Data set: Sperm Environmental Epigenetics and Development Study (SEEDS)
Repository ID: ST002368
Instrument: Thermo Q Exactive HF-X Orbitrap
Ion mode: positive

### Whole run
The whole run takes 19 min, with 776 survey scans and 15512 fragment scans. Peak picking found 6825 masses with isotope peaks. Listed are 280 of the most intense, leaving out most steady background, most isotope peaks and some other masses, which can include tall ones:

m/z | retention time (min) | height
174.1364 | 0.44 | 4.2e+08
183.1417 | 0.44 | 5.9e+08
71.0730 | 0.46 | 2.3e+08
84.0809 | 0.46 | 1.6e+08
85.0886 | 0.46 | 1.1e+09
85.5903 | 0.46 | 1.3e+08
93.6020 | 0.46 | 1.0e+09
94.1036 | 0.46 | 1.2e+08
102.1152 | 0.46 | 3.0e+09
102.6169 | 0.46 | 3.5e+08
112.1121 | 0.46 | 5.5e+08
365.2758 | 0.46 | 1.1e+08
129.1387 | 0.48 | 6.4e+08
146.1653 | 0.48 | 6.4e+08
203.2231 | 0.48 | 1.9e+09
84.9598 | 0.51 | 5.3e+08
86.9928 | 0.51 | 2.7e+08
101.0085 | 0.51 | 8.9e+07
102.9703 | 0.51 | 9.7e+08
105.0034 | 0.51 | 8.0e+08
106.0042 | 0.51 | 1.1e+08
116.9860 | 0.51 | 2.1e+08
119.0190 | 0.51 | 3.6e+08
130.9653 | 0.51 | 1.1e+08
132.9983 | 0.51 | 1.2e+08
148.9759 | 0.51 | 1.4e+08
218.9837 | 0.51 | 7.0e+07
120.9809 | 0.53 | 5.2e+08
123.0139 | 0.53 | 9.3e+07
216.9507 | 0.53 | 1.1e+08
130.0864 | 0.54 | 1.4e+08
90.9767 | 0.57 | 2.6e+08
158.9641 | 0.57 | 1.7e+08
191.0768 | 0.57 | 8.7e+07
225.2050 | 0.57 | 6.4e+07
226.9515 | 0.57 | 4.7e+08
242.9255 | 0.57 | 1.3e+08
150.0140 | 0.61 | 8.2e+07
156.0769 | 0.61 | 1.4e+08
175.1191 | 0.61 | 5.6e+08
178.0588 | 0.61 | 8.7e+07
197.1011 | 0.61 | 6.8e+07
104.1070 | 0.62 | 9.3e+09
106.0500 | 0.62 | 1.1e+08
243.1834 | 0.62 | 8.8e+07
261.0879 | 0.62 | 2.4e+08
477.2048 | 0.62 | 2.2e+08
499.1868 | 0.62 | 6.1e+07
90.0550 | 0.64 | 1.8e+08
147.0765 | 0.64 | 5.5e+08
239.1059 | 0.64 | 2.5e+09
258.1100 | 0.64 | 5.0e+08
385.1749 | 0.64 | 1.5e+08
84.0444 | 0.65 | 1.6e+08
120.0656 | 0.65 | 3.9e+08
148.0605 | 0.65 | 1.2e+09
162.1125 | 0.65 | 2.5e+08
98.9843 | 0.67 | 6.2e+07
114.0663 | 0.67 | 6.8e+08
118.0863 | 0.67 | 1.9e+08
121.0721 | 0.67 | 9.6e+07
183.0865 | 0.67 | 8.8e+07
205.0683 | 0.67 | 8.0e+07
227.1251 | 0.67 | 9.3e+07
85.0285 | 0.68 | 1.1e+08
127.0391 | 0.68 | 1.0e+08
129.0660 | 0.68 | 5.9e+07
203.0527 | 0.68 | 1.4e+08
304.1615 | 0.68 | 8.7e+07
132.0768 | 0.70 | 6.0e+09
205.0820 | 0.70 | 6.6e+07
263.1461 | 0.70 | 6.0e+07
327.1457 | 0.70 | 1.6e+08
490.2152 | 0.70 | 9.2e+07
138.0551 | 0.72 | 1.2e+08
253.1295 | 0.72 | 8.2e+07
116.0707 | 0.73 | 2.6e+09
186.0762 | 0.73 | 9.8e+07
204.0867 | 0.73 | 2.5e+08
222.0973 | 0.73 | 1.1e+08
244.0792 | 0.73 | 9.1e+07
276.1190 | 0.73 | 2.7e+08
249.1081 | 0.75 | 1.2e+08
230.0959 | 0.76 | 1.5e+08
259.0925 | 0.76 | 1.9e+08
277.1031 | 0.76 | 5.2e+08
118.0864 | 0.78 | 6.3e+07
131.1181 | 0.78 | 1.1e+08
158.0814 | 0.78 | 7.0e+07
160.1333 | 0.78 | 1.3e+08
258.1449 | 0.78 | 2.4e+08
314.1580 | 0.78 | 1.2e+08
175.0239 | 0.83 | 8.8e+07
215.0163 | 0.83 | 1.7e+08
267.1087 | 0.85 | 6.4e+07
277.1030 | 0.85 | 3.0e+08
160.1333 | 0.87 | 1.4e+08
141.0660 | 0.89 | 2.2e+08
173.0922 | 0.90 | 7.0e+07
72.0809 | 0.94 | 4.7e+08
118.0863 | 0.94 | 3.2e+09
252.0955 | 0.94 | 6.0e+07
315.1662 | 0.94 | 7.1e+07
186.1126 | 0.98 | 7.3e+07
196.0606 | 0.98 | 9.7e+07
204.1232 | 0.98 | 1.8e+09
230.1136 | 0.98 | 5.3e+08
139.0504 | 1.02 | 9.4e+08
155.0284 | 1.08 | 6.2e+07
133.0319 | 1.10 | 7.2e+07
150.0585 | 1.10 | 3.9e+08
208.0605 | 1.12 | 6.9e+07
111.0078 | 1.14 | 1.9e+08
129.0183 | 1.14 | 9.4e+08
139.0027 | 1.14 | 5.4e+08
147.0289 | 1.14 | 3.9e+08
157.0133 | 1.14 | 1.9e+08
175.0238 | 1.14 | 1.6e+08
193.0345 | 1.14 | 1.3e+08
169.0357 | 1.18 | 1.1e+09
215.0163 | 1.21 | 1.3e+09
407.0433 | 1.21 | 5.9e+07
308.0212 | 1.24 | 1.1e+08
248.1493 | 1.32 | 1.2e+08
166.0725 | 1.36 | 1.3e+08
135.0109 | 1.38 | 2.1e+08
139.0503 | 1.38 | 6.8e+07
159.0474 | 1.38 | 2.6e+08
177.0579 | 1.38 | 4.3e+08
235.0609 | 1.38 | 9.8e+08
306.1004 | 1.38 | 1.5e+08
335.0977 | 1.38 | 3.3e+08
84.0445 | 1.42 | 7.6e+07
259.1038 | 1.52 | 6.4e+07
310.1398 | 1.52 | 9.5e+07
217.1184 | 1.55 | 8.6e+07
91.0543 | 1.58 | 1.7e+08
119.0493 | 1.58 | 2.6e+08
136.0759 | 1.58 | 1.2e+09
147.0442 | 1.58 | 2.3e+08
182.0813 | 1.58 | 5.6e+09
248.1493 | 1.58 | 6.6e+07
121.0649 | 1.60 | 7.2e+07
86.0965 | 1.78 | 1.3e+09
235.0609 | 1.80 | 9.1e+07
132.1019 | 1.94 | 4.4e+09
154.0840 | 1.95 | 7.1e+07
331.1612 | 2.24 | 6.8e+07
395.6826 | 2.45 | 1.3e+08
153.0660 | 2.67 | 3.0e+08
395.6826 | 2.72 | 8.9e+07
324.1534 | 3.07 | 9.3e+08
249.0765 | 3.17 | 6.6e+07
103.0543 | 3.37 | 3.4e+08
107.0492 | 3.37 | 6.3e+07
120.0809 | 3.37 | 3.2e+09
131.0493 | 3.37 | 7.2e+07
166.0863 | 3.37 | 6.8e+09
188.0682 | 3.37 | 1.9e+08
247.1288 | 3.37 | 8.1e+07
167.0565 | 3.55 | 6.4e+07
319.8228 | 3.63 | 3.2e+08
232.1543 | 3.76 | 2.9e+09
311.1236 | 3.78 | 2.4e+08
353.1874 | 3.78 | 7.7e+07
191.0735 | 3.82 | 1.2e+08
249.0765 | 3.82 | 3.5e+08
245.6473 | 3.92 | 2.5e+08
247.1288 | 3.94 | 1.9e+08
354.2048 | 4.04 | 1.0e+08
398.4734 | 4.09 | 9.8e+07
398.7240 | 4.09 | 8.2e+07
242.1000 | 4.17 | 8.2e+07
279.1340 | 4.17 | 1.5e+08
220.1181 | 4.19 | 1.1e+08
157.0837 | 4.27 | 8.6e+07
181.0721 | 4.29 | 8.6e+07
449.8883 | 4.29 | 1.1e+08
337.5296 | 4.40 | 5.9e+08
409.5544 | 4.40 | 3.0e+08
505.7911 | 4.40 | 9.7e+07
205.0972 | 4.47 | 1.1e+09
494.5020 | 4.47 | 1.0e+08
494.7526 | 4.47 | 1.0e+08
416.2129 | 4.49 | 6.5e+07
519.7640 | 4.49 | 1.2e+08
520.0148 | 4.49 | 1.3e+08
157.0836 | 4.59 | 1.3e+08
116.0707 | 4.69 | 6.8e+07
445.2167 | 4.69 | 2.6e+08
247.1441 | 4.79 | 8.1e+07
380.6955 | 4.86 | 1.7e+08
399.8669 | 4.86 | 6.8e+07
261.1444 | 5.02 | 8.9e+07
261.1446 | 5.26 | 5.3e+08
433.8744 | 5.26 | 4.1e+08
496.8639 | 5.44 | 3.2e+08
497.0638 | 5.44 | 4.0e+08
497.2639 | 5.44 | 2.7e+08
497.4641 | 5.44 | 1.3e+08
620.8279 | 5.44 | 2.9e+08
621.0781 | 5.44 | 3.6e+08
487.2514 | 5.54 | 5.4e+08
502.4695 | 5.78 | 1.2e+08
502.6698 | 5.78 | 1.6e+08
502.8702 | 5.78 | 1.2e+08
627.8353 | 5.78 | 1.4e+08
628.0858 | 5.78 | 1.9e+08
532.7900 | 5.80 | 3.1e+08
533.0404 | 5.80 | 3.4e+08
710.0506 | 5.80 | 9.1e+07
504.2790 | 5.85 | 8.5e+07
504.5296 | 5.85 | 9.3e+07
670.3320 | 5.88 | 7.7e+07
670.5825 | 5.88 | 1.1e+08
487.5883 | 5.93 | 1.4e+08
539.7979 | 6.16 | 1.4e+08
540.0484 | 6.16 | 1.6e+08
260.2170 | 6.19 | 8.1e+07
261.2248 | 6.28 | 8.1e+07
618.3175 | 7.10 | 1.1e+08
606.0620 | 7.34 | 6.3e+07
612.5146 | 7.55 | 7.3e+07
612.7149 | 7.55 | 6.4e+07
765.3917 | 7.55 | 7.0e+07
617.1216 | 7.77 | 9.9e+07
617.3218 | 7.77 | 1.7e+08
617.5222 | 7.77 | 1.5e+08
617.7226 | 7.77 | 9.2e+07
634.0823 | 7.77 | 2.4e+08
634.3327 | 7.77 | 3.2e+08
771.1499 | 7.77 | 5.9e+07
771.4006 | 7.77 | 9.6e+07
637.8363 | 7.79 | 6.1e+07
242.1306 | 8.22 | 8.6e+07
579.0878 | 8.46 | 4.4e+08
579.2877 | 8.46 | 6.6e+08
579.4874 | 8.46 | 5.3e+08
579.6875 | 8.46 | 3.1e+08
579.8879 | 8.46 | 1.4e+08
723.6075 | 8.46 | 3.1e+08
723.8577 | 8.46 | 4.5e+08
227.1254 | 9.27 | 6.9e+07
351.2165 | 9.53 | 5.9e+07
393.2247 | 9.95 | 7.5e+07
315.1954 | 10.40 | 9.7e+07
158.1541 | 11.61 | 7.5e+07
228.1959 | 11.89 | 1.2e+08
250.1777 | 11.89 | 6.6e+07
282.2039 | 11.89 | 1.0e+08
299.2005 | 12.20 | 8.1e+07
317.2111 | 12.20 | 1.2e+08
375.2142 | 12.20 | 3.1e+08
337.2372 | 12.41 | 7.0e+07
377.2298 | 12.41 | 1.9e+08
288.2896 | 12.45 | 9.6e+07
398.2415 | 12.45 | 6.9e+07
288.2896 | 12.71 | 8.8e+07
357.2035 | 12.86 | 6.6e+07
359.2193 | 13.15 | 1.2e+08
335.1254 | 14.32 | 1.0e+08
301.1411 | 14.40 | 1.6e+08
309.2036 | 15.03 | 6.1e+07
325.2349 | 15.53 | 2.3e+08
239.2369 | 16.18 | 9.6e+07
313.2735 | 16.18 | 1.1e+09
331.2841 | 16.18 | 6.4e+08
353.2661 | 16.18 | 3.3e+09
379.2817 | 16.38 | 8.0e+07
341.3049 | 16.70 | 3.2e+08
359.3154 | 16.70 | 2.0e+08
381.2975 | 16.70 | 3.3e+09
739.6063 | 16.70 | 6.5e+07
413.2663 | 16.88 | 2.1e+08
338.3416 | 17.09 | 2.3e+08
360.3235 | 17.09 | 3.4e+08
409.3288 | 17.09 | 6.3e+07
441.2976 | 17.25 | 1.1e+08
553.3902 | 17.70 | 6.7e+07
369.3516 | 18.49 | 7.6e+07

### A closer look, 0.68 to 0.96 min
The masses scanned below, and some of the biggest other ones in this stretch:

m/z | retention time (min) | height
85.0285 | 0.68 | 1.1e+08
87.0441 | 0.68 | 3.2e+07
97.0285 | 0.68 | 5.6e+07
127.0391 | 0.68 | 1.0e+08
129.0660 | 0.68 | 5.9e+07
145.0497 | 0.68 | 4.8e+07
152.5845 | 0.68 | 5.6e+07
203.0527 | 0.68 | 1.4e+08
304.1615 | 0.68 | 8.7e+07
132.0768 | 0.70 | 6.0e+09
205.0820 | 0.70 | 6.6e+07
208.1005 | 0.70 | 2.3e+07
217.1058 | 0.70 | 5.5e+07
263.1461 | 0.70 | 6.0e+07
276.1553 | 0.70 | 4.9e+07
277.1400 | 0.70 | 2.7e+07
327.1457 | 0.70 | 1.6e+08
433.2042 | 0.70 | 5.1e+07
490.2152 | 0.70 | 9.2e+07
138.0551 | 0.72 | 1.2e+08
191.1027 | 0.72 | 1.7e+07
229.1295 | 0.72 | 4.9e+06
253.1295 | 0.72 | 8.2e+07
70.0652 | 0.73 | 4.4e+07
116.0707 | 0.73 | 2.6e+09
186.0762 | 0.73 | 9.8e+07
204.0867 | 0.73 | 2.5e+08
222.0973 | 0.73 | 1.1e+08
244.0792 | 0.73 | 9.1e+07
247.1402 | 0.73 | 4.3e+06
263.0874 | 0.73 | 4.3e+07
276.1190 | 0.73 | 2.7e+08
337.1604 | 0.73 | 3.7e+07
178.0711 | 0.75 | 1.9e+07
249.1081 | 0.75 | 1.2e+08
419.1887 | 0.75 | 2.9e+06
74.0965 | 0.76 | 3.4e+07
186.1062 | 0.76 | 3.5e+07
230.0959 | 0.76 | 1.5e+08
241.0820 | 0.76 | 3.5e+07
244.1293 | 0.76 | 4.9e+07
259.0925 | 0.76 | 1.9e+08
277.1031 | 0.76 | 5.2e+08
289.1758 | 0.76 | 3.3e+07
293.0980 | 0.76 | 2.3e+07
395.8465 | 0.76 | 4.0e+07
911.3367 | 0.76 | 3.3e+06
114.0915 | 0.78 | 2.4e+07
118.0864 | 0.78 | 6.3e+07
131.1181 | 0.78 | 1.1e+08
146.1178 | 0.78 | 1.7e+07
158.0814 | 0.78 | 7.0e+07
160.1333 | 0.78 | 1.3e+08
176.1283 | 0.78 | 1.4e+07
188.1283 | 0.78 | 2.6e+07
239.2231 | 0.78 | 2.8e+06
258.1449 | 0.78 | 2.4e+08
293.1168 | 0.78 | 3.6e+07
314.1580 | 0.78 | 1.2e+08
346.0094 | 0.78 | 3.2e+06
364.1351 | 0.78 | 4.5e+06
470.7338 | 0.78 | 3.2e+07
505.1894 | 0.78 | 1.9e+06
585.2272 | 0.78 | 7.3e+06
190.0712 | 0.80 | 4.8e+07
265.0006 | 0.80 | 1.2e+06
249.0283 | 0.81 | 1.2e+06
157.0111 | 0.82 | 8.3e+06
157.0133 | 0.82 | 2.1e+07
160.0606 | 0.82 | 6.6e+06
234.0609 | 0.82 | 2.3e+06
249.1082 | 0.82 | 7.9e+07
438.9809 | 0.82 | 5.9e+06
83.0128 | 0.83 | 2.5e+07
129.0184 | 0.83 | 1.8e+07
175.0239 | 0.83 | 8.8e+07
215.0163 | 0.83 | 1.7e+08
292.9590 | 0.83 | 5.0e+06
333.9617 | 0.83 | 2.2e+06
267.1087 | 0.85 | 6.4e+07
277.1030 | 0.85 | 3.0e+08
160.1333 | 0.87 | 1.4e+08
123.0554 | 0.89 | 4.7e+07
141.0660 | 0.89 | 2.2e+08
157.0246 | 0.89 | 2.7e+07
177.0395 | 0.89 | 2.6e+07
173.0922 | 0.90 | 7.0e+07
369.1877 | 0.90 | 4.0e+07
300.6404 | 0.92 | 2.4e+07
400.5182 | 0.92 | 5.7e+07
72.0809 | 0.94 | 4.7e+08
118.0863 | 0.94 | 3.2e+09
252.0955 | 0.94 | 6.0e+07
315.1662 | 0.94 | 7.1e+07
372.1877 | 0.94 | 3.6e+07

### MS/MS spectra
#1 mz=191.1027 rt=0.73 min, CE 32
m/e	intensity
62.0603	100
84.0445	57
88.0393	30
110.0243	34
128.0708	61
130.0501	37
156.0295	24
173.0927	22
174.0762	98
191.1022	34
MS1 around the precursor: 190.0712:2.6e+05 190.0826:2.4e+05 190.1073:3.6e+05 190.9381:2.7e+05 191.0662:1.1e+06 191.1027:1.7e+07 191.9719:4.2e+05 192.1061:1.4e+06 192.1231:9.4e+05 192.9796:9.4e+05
Tentatively n5-(2-hydroxyethyl)-l-glutamine, NC(CCC(=O)NCCO)C(=O)O (C7H14N2O4, [M+H]+). Likely class: Carboxylic acids and derivatives.
Chance of each structure for C7H14N2O4 [M+H]+:
  n5-(2-hydroxyethyl)-l-glutamine, NC(CCC(=O)NCCO)C(=O)O: 61%
  2-amino-5-(2-aminoethoxy)-5-oxopentanoic acid, NCCOC(=O)CCC(N)C(=O)O: 12%
  something else: 27%
Peak assignments:
  191.1022 = precursor
  174.0762 = C7H12NO4+ loss of NH3
  173.0927 = C7H13N2O3+ loss of H2O
  130.0501 = C5H8NO3+ loss of C2H7NO
  128.0708 = C6H10NO2+ loss of CH5NO2
  110.0243 = C5H4NO2+
  88.0393 = C3H6NO2+
  84.0445 = C4H6NO+
  62.0603 = C2H8NO+

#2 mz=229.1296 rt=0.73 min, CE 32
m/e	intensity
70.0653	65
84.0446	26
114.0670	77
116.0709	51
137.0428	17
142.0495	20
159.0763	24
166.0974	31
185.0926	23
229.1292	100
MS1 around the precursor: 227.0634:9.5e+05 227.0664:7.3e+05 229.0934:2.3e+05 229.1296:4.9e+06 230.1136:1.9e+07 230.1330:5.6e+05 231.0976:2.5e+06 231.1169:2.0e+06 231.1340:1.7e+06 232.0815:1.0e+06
[M+H]+ of C9H16N4O3, probably CC1NC(=NCCCC(N)C(=O)O)N=C1O.
Chance of each structure for C9H16N4O3 [M+H]+:
  CC1NC(=NCCCC(N)C(=O)O)N=C1O: 84%
  something else: 16%
Peak assignments:
  229.1292 = precursor
  185.0926 = C8H13N2O3+ loss of CH4N2
  166.0974 = C8H12N3O+ loss of CH5NO2
  159.0763 = C6H11N2O3+ loss of C3H6N2
  142.0495 = C6H8NO3+ loss of C3H9N3
  116.0709 = C5H10NO2+ from *CCCC(N)C(=O)O
  114.0670 = C4H8N3O+ from *N=C1N=C(O)C(C)N1
  84.0446 = C4H6NO+
  70.0653 = C4H8N+

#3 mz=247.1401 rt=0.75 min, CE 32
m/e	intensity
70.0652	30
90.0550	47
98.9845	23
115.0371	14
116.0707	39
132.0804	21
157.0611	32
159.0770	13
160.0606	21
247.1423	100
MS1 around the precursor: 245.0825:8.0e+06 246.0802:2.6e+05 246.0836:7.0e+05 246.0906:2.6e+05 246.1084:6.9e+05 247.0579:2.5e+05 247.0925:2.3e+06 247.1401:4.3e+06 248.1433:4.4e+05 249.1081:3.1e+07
By mass alone: 160.0606 C6H10NO4+, 159.0770 C6H11N2O3+, 157.0611 C6H9N2O3+, 116.0707 C5H10NO2+, 90.0550 C3H8NO2+, 70.0652 C4H8N+. Often a marker: 70.0652 (proline immonium); isomers are possible.

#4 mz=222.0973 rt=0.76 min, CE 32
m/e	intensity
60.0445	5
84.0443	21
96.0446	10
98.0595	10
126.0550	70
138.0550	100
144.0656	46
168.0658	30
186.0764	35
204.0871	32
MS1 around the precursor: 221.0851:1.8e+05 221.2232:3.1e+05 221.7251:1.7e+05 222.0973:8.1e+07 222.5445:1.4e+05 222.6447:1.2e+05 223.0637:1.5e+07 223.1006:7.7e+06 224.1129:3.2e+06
N-acetylglucosamine, C8H15NO6, [M+H]+, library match (level 2). SMILES C1(N=C(C)O)C(O)OC(CO)C(O)C1O Ambiguous: N-Acetyl-D-Mannosamine (CC(O)=NC(C=O)C(O)C(O)C(O)CO) fits too.
Peak assignments:
  204.0871 = C8H14NO5+ loss of H2O
  186.0764 = C8H12NO4+ loss of 2 H2O
  168.0658 = C8H10NO3+ loss of 3 H2O
  144.0656 = C6H10NO3+ loss of C2H6O3
  138.0550 = C7H8NO2+
  126.0550 = C6H8NO2+
  98.0595 = C5H8NO+
  96.0446 = C5H6NO+
  84.0443 = C4H6NO+
  60.0445 = C2H6NO+

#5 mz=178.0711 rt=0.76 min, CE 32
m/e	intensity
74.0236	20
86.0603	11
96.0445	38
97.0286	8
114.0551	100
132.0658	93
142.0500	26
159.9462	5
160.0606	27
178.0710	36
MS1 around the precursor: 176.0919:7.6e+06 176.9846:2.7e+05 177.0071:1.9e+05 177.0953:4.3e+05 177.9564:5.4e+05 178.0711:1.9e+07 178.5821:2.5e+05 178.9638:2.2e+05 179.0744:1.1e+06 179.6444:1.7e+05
Composition C6H12NO5+; not identified further. Likely class: Carboxylic acids and derivatives.
Peak assignments:
  178.0710 = precursor
  160.0606 = C6H10NO4+ loss of H2O
  142.0500 = C6H8NO3+ loss of 2 H2O
  132.0658 = C5H10NO3+ loss of CH2O2
  114.0551 = C5H8NO2+ loss of CH2O2 + H2O
  97.0286 = C5H5O2+
  96.0445 = C5H6NO+
  86.0603 = C4H8NO+ loss of C2H4O4
  74.0236 = C2H4NO2+

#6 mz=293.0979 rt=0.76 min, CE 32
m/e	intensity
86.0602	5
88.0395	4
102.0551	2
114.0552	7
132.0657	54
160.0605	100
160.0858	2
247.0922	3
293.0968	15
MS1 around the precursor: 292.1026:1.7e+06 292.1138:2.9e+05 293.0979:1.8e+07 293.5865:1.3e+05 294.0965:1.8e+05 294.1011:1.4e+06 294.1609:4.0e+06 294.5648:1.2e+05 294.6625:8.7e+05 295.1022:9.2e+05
[M+H]+ of EDTA (C10H16N2O8); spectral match. O=C(O)CN(CCN(CC(=O)O)CC(=O)O)CC(=O)O. Compound class: Carboxylic acids and derivatives.
Peak assignments:
  293.0968 = precursor
  247.0922 = C9H15N2O6+ loss of CH2O2
  160.0605 = C6H10NO4+ from *CCN(CC(=O)O)CC(=O)O
  132.0657 = C5H10NO3+
  114.0552 = C5H8NO2+
  102.0551 = C4H8NO2+
  88.0395 = C3H6NO2+
  86.0602 = C4H8NO+

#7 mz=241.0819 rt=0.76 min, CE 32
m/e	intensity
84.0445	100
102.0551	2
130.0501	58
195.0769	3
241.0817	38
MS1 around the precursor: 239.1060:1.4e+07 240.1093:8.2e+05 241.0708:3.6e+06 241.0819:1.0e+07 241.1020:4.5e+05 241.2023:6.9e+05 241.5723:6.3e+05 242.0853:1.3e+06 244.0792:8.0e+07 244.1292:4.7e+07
Composition C10H13N2O5+; not identified further. Likely class: Carboxylic acids and derivatives.
Peak assignments:
  241.0817 = precursor
  130.0501 = C5H8NO3+
  84.0445 = C4H6NO+

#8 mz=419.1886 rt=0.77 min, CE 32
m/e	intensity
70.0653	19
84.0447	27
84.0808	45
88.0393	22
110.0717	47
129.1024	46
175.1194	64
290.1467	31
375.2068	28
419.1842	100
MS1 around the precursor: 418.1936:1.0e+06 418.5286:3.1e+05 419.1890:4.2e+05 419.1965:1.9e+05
Mass differences fit C5H7NO3 to 290.1467. Candidate ion formulas, none certain: C21H25F2N4O3+ 0.74; C15H27N6O8+ 0.26. Top candidate: [M+H]+ of C21H24F2N4O3. Assuming C21H25F2N4O3+: assigned product ions: 290.1467 C16H18F2N3+, 175.1194 C6H15N4O2+, 129.1024 C6H13N2O+, 88.0393 C3H6NO2+, 84.0808 C5H10N+, 84.0447 C4H6NO+, 70.0653 C4H8N+. The spectrum may be mixed.

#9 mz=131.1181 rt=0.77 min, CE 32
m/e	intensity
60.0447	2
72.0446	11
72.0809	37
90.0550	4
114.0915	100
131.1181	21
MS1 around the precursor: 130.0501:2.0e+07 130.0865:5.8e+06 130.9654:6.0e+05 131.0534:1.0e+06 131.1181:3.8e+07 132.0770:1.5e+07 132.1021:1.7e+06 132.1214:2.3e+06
Composition C6H15N2O+; not identified further. Likely class: Carboximidic acids and derivatives. Possibly formed in the source.
Peak assignments:
  131.1181 = precursor
  114.0915 = C6H12NO+ loss of NH3
  72.0809 = C4H10N+ loss of C2H5NO
  72.0446 = C3H6NO+ loss of C3H9N

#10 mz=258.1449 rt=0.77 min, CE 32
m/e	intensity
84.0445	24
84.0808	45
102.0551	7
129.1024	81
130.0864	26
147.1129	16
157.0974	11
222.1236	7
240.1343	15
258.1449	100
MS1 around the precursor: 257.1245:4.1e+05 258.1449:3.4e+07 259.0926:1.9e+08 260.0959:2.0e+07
Level 3: related to the [M+H]+ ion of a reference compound, NC(CCCCNC(=O)CCC(N)C(=O)O)C(=O)O, with -H2O (-18.0106 Da). Ion formula C11H20N3O4+. The scaffold is a hypothesis.
Peak assignments:
  258.1449 = precursor
  240.1343 = C11H18N3O3+ loss of H2O
  147.1129 = C6H15N2O2+
  130.0864 = C6H12NO2+
  129.1024 = C6H13N2O+
  102.0551 = C4H8NO2+
  84.0808 = C5H10N+
  84.0445 = C4H6NO+

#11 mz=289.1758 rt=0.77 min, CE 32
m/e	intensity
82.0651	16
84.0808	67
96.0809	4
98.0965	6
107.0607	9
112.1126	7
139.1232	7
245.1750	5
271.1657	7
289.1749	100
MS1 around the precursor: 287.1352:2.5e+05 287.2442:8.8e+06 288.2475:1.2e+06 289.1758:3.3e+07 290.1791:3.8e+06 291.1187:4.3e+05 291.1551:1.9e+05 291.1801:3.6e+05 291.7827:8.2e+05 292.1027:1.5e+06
Composition C13H25N2O5+; not identified further.
Peak assignments:
  289.1749 = precursor
  271.1657 = C13H23N2O4+ loss of H2O
  139.1232 = C8H15N2+
  112.1126 = C7H14N+
  107.0607 = C6H7N2+
  98.0965 = C6H12N+
  96.0809 = C6H10N+
  84.0808 = C5H10N+
  82.0651 = C5H8N+

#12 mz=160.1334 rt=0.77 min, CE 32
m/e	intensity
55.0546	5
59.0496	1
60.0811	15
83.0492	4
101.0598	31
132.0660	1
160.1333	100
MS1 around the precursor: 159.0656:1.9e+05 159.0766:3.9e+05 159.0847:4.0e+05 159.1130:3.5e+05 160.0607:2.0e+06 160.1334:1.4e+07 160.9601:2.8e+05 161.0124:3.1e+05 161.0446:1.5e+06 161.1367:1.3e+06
Composition C8H18NO2+; not identified further.
Peak assignments:
  160.1333 = precursor
  101.0598 = C5H9O2+ loss of C3H9N
  83.0492 = C5H7O+
  60.0811 = C3H10N+
  55.0546 = C4H7+

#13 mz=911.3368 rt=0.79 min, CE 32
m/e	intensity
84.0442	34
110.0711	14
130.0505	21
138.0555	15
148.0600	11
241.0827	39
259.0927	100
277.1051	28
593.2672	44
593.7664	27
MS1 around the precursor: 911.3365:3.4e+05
By mass alone: 138.0555 C7H8NO2+, 130.0505 C5H8NO3+, 110.0711 C5H8N3+, 84.0442 C4H6NO+. Often a marker: 84.0442 (glutamate or glutamine fragment); isomers are possible.

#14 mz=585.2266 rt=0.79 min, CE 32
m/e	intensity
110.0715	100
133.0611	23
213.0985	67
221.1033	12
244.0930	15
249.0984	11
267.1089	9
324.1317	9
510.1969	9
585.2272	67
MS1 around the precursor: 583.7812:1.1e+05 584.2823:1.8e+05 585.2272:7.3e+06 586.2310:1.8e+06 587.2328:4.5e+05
By mass alone: 110.0715 C5H8N3+. Often a marker: 110.0715 (histidine immonium); isomers are possible.

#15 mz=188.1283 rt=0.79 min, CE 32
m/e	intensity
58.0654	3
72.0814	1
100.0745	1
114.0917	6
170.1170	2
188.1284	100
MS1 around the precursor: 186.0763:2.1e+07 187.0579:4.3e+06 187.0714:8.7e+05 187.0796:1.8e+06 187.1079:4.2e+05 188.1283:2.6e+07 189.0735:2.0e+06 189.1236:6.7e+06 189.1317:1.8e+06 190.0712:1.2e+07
C9H18NO3+; most likely C9H17NO3 as [M+H]+. No structure assigned.
Chance of each structure for C9H18NO3 [M]+:
  (4,4-dimethylmorpholin-4-ium-2-yl) propanoate, CCC(=O)OC1C[N+](C)(C)CCO1: 13%
  something else: 87%
Peak assignments:
  188.1284 = precursor
  170.1170 = C9H16NO2+ loss of H2O
  114.0917 = C6H12NO+ loss of C3H6O2
  72.0814 = C4H10N+
  58.0654 = C3H8N+

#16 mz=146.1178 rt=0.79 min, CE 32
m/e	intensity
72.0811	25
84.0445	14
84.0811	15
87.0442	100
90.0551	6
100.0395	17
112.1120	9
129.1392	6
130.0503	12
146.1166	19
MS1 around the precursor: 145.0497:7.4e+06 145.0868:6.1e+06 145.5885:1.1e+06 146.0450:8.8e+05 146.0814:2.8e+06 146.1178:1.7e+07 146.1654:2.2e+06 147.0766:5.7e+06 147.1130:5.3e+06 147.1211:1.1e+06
Composition C7H16NO2+; not identified further.
Peak assignments:
  146.1166 = precursor
  90.0551 = C3H8NO2+ loss of C4H8
  87.0442 = C4H7O2+ loss of C3H9N
  84.0811 = C5H10N+ loss of C2H6O2
  84.0445 = C4H6NO+
  72.0811 = C4H10N+ loss of C3H6O2

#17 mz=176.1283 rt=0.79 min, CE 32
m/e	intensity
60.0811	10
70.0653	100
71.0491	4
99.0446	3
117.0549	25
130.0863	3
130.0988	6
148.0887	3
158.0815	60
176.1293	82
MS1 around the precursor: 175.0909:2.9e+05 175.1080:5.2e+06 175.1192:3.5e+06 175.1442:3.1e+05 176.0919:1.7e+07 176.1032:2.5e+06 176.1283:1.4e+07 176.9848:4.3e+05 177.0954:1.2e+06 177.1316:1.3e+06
Composition C8H18NO3+; not identified further.
Chance of each structure for C8H18NO3 [M]+:
  [(2R)-2-hydroxy-4-methoxy-4-oxobutyl]-trimethylazanium, COC(=O)CC(O)C[N+](C)(C)C: 17%
  something else: 83%
Peak assignments:
  176.1293 = precursor
  117.0549 = C5H9O3+ loss of C3H9N
  71.0491 = C4H7O+
  70.0653 = C4H8N+
  60.0811 = C3H10N+

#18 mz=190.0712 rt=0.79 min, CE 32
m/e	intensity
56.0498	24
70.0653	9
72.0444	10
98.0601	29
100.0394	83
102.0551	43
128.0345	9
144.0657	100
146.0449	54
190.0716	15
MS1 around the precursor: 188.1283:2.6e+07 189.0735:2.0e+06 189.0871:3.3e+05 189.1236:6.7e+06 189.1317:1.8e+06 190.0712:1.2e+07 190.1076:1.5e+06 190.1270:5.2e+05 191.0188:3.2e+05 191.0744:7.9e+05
C7H12NO5+; most likely C7H11NO5 as [M+H]+. No structure assigned. Likely class: Carboxylic acids and derivatives.
Peak assignments:
  190.0716 = precursor
  146.0449 = C5H8NO4+ loss of C2H4O
  144.0657 = C6H10NO3+ loss of CH2O2
  128.0345 = C5H6NO3+ loss of C2H6O2
  102.0551 = C4H8NO2+ loss of C3H4O3
  100.0394 = C4H6NO2+ loss of C3H6O3
  98.0601 = C5H8NO+ loss of C2H4O4
  72.0444 = C3H6NO+
  70.0653 = C4H8N+
  56.0498 = C3H6N+

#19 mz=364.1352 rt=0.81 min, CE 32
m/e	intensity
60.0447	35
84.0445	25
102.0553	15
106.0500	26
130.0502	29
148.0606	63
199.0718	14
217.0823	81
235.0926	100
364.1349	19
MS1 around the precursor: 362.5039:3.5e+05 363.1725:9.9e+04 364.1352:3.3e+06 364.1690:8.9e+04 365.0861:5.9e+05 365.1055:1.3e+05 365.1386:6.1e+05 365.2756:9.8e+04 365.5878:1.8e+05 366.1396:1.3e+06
C13H22N3O9+; most likely C13H21N3O9 as [M+H]+. No structure assigned.
Peak assignments:
  364.1349 = precursor
  235.0926 = C8H15N2O6+
  217.0823 = C8H13N2O5+
  199.0718 = C8H11N2O4+
  148.0606 = C5H10NO4+
  130.0502 = C5H8NO3+
  106.0500 = C3H8NO3+
  102.0553 = C4H8NO2+
  84.0445 = C4H6NO+
  60.0447 = C2H6NO+

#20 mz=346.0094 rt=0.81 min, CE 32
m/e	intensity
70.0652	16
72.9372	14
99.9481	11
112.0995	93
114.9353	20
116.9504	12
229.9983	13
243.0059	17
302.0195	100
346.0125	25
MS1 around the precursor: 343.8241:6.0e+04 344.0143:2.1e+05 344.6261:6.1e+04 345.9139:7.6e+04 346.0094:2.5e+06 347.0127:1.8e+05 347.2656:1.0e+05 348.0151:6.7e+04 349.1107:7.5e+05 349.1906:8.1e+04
Likely iron adduct ion: FeC10H14N2O8+.

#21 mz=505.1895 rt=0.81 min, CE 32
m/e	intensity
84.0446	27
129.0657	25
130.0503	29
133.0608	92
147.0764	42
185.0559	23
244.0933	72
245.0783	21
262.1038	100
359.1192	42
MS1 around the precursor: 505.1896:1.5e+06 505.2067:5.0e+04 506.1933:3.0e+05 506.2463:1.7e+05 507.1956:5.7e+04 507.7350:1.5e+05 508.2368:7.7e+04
C18H29N6O11+; most likely C18H28N6O11 as [M+H]+. No structure assigned. Likely class: Polypeptides.
Peak assignments:
  359.1192 = C13H19N4O8+
  262.1038 = C9H16N3O6+
  245.0783 = C10H9N6O2+
  244.0933 = C9H14N3O5+
  185.0559 = C7H9N2O4+
  147.0764 = C5H11N2O3+
  133.0608 = C4H9N2O3+
  130.0503 = C5H8NO3+
  129.0657 = C5H9N2O2+
  84.0446 = C4H6NO+

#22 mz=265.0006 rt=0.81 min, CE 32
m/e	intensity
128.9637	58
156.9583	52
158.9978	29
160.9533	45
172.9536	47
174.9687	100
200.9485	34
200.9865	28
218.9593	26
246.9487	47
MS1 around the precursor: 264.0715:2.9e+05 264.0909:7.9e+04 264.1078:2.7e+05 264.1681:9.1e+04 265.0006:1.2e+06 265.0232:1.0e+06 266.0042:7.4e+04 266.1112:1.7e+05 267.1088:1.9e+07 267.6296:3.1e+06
Reads as inorganic or metal-containing ion.

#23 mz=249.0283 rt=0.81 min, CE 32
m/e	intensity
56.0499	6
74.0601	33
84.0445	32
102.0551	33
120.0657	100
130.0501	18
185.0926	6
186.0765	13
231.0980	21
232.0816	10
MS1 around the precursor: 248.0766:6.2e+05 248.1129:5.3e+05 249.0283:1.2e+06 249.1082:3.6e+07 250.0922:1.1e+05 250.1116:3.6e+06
By mass alone: 130.0501 C5H8NO3+, 102.0551 C4H8NO2+, 84.0445 C4H6NO+, 74.0601 C3H8NO+, 56.0499 C3H6N+. Often a marker: 84.0445 (glutamate or glutamine fragment); isomers are possible. The spectrum may be mixed.

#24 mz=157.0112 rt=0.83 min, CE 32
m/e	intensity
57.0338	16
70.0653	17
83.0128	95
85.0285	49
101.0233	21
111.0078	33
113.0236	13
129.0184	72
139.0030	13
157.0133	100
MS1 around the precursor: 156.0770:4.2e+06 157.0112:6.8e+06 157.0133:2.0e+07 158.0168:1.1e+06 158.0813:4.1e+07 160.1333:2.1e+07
By mass alone: 101.0233 C4H5O3+, 85.0285 C4H5O2+, 57.0338 C3H5O+.

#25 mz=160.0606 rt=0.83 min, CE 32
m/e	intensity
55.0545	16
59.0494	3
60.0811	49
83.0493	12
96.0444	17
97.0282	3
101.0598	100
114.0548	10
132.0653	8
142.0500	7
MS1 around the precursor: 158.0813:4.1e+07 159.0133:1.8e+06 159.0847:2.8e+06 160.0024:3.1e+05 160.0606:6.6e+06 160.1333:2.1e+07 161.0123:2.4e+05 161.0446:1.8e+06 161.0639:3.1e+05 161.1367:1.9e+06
Ion formula probably C6H10NO4+. Possibly formed in the source. The spectrum may be mixed.
Peak assignments:
  142.0500 = C6H8NO3+ loss of H2O
  132.0653 = C5H10NO3+ loss of CO
  114.0548 = C5H8NO2+ loss of CH2O2
  101.0598 = C5H9O2+ loss of CHNO2
  96.0444 = C5H6NO+ loss of CH2O2 + H2O
  83.0493 = C5H7O+ loss of CH3NO3
  60.0811 = C3H10N+ loss of C3O4
  55.0545 = C4H7+

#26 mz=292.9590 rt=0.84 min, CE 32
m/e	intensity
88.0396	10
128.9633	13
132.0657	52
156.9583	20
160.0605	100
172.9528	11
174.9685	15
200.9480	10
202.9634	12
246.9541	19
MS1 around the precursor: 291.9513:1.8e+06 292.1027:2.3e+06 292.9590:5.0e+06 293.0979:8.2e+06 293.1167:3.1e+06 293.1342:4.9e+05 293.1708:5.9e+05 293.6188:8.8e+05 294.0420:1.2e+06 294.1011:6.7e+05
Likely iron adduct ion: FeC7H9O9+. A better scan would help confirm this. The spectrum may be mixed.

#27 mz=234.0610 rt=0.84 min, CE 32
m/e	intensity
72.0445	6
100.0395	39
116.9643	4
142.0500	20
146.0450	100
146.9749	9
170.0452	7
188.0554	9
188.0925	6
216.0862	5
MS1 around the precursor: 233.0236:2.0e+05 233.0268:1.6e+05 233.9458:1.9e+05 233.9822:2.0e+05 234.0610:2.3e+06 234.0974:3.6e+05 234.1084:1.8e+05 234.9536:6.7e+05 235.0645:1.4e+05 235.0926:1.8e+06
Composition C8H12NO7+; not identified further. Likely class: Carboxylic acids and derivatives.
Peak assignments:
  188.0554 = C7H10NO5+ loss of CH2O2
  170.0452 = C7H8NO4+ loss of CH2O2 + H2O
  146.0450 = C5H8NO4+ loss of C3H4O3
  142.0500 = C6H8NO3+ loss of C2H4O4
  100.0395 = C4H6NO2+
  72.0445 = C3H6NO+

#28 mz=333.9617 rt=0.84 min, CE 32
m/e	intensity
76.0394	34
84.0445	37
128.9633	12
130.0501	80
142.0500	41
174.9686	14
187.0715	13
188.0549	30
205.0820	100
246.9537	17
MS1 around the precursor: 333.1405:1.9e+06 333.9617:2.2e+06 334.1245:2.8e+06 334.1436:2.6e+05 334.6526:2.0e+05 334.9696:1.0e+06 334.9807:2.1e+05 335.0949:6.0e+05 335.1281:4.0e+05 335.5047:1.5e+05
By mass alone: 130.0501 C5H8NO3+, 84.0445 C4H6NO+, 76.0394 C2H6NO2+. Often a marker: 84.0445 (glutamate or glutamine fragment); isomers are possible. The spectrum may be mixed.

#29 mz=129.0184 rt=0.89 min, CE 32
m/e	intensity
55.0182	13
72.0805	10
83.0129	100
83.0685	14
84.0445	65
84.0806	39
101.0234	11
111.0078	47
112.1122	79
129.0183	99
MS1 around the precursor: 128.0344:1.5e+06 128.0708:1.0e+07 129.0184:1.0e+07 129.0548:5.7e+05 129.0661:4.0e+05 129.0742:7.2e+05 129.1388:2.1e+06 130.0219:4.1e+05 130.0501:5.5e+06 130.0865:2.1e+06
Mass differences fit H2O to 111.0078, CO to 101.0234, CH2O2 to 83.0129, C2H2O3 to 55.0182. By mass alone: 111.0078 C5H3O3+, 101.0234 C4H5O3+, 83.0129 C4H3O2+, 55.0182 C3H3O+.

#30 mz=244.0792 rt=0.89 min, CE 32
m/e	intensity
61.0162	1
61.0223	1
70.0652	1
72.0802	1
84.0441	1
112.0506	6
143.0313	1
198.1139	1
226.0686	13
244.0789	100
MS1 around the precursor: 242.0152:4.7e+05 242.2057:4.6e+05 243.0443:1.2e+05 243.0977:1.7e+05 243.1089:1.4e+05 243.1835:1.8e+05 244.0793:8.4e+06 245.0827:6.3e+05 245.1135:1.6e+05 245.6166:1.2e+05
Appears at about the same time as scan 4, and the two masses fit one molecule, C8H15NO6, as [M+H]+ there and [M+Na]+ here. [M+Na]+ of C8H15NO6; a weak lead is N-acetylglucosamine, CC(=O)NC1C(O)OC(CO)C(O)C1O or something close to it.
Chance of each structure for C8H15NO6 [M+Na]+:
  N-acetylglucosamine, CC(=O)NC1C(O)OC(CO)C(O)C1O: 37%
  N-Acetyl-D-Mannosamine, CC(=O)NC(C=O)C(O)C(O)C(O)CO: 11%
  something else: 52%
Peak assignments:
  244.0789 = precursor
  226.0686 = C8H13NNaO5+ loss of H2O
  143.0313 = C4H8NaO4+
  84.0441 = C4H6NO+
  72.0802 = C4H10N+
  70.0652 = C4H8N+

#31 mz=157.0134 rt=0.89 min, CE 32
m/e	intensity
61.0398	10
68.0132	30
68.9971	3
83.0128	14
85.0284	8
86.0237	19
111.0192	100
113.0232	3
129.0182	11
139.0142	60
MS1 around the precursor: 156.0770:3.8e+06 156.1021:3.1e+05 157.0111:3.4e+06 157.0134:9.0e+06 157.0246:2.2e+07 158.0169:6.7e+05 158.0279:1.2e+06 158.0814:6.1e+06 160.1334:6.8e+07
Composition C6H5O5+; not identified further. A better scan would help confirm this. The spectrum may be mixed.

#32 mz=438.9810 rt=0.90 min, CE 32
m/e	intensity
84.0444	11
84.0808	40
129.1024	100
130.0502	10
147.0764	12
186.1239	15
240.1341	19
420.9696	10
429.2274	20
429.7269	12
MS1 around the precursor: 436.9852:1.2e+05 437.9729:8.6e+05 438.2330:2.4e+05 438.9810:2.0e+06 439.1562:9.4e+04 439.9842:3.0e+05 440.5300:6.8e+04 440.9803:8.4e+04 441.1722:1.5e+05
Reads as inorganic or metal-containing ion. A better scan would help confirm this.

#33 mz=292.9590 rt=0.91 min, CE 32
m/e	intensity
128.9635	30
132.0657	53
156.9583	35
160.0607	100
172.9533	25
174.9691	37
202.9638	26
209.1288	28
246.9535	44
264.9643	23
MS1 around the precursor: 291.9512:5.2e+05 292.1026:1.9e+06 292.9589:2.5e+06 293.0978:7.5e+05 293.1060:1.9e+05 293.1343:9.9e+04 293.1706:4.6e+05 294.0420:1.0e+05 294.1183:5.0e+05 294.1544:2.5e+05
Likely iron adduct ion: FeC7H9O9+.

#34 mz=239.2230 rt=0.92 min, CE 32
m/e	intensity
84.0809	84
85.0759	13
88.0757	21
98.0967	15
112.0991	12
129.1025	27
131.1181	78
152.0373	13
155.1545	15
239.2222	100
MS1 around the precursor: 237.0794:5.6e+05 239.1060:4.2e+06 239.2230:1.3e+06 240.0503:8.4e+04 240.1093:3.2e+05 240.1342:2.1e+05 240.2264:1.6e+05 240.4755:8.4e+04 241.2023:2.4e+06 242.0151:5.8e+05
By mass alone: 155.1545 C9H19N2+, 98.0967 C6H12N+, 85.0759 C4H9N2+, 84.0809 C5H10N+. Often a marker: 84.0809 (lysine or pipecolate immonium); isomers are possible. The spectrum may be mixed.

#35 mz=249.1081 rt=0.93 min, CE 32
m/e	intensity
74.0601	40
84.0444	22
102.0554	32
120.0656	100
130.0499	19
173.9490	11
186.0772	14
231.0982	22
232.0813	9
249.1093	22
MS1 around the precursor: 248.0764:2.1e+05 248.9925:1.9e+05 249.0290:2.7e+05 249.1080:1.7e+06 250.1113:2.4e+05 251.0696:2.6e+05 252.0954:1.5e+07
[M+H]+ of C9H16N2O6, probably gamma-glutamylthreonine, CC(O)C(NC(=O)CCC(N)C(=O)O)C(=O)O. Likely class: Carboxylic acids and derivatives.
Chance of each structure for C9H16N2O6 [M+H]+:
  gamma-glutamylthreonine, CC(O)C(NC(=O)CCC(N)C(=O)O)C(=O)O: 76%
  something else: 24%
Peak assignments:
  249.1093 = precursor
  232.0813 = C9H14NO6+ loss of NH3
  231.0982 = C9H15N2O5+ loss of H2O
  186.0772 = C8H12NO4+ loss of CH5NO2
  130.0499 = C5H8NO3+ from *C(=O)CCC(N)C(=O)O
  120.0656 = C4H10NO3+ from *NC(C(=O)O)C(C)O
  102.0554 = C4H8NO2+ from *CCC(N)C(=O)O
  84.0444 = C4H6NO+
  74.0601 = C3H8NO+

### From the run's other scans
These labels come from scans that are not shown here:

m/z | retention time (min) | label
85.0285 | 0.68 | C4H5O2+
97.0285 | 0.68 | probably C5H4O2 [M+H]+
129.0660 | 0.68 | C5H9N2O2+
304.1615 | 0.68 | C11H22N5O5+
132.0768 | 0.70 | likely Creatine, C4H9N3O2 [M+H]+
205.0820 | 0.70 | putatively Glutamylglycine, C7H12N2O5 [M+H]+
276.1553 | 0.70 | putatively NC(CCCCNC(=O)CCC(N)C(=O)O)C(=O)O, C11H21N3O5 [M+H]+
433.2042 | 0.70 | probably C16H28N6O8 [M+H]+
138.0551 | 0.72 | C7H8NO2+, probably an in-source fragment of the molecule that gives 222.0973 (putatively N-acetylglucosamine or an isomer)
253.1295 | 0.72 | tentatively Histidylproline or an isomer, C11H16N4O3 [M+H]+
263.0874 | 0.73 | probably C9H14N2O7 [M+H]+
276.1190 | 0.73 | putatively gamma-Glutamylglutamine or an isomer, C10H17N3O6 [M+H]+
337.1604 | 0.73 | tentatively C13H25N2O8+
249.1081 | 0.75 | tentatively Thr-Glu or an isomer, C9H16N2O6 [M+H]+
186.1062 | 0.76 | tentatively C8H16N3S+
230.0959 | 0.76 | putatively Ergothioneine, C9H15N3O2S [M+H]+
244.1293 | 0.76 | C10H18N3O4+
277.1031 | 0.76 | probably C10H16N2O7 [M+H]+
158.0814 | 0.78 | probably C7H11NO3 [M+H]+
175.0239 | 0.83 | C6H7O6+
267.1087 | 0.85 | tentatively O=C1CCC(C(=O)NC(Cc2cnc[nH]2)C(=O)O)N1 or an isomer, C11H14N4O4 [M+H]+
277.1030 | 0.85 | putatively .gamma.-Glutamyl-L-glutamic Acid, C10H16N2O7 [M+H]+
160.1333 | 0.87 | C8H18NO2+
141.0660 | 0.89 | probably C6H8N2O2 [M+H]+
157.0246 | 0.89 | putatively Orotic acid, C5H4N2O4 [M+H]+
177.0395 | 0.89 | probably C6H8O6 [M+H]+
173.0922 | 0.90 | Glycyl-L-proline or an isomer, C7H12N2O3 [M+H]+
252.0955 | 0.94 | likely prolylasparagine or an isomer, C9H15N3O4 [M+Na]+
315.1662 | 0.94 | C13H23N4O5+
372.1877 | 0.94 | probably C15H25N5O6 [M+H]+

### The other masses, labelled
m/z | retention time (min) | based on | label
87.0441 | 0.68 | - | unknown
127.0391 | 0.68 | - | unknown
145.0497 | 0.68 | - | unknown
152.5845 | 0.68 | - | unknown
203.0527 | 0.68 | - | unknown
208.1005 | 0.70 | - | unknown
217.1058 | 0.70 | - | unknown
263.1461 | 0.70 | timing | probably [2M+H]+ of the molecule that gives 132.0768 (likely Creatine)
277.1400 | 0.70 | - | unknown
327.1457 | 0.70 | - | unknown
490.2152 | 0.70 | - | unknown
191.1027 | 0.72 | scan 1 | tentatively n5-(2-hydroxyethyl)-l-glutamine, C7H14N2O4 [M+H]+
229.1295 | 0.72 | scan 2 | likely CC1NC(=NCCCC(N)C(=O)O)N=C1O, C9H16N4O3 [M+H]+
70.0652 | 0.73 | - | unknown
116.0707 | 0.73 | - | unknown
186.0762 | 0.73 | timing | probably [M+H-2H2O]+ of the molecule that gives 222.0973 (putatively N-acetylglucosamine or an isomer)
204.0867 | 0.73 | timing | probably [M+H-H2O]+ of the molecule that gives 222.0973 (putatively N-acetylglucosamine or an isomer)
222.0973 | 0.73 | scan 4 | putatively N-acetylglucosamine or an isomer, C8H15NO6 [M+H]+
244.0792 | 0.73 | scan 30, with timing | probably [M+Na]+ of the molecule that gives 222.0973 (putatively N-acetylglucosamine or an isomer)
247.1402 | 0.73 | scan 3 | unknown
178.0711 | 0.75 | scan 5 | C6H12NO5+
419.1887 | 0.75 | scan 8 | unknown
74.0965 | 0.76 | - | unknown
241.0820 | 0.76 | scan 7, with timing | probably [M+H-2H2O]+ of the molecule that gives 277.1031 (C10H16N2O7)
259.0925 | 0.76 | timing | probably [M+H-H2O]+ of the molecule that gives 277.1031 (C10H16N2O7)
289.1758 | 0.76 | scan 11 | C13H25N2O5+
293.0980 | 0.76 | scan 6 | putatively EDTA, C10H16N2O8 [M+H]+, usually a lab contaminant
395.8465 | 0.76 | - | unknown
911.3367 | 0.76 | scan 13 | unknown
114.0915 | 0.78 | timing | probably an in-source fragment of the molecule that gives 188.1283 (C9H17NO3)
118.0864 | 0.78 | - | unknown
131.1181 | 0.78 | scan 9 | C6H15N2O+
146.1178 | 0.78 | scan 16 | C7H16NO2+
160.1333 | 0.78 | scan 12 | C8H18NO2+
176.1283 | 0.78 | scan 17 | C8H18NO3+
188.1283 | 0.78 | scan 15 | probably C9H17NO3 [M+H]+
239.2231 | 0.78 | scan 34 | unknown
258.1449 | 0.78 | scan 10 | C11H20N3O4+
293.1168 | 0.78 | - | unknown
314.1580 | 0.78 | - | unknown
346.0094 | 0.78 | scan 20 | probably an iron adduct ion
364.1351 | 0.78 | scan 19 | probably C13H21N3O9 [M+H]+
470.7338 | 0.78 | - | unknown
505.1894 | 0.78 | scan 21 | probably C18H28N6O11 [M+H]+
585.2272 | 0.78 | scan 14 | unknown
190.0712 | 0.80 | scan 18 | probably C7H11NO5 [M+H]+
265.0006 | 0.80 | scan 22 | probably an inorganic or metal-containing ion
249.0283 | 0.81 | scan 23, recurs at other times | unknown (perhaps background, or a peak's tail)
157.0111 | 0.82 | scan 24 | unknown
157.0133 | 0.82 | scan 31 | probably C6H5O5+ (the spectrum may be mixed)
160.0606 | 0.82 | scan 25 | tentatively C6H10NO4+ (the spectrum may be mixed)
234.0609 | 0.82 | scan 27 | C8H12NO7+
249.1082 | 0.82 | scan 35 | likely gamma-glutamylthreonine, C9H16N2O6 [M+H]+
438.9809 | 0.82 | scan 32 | probably an inorganic or metal-containing ion
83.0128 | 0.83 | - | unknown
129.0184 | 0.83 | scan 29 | unknown
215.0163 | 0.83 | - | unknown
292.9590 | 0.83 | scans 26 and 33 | probably an iron adduct ion
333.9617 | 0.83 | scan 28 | unknown
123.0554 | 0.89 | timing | probably [M+H-H2O]+ of the molecule that gives 141.0660 (C6H8N2O2)
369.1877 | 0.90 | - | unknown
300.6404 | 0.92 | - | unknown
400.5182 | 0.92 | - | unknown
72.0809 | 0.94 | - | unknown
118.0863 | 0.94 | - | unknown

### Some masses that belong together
- At 0.70 min, 2 masses probably come from one molecule, likely Creatine (C4H9N3O2): 132.0768 [M+H]+ and 263.1461 [2M+H]+.
- At 0.73 min, 5 masses probably come from one molecule, putatively N-acetylglucosamine or an isomer (C8H15NO6): 222.0973 [M+H]+, 244.0792 [M+Na]+, 204.0867 [M+H-H2O]+, 186.0762 [M+H-2H2O]+ and 138.0551 fragment.
- At 0.76 min, 3 masses probably come from one molecule, C10H16N2O7: 277.1031 [M+H]+, 259.0925 [M+H-H2O]+ and 241.0820 [M+H-2H2O]+.
- At 0.78 min, 2 masses probably come from one molecule, C9H17NO3: 188.1283 [M+H]+ and 114.0915 fragment.
- At 0.89 min, 2 masses probably come from one molecule, C6H8N2O2: 141.0660 [M+H]+ and 123.0554 [M+H-H2O]+.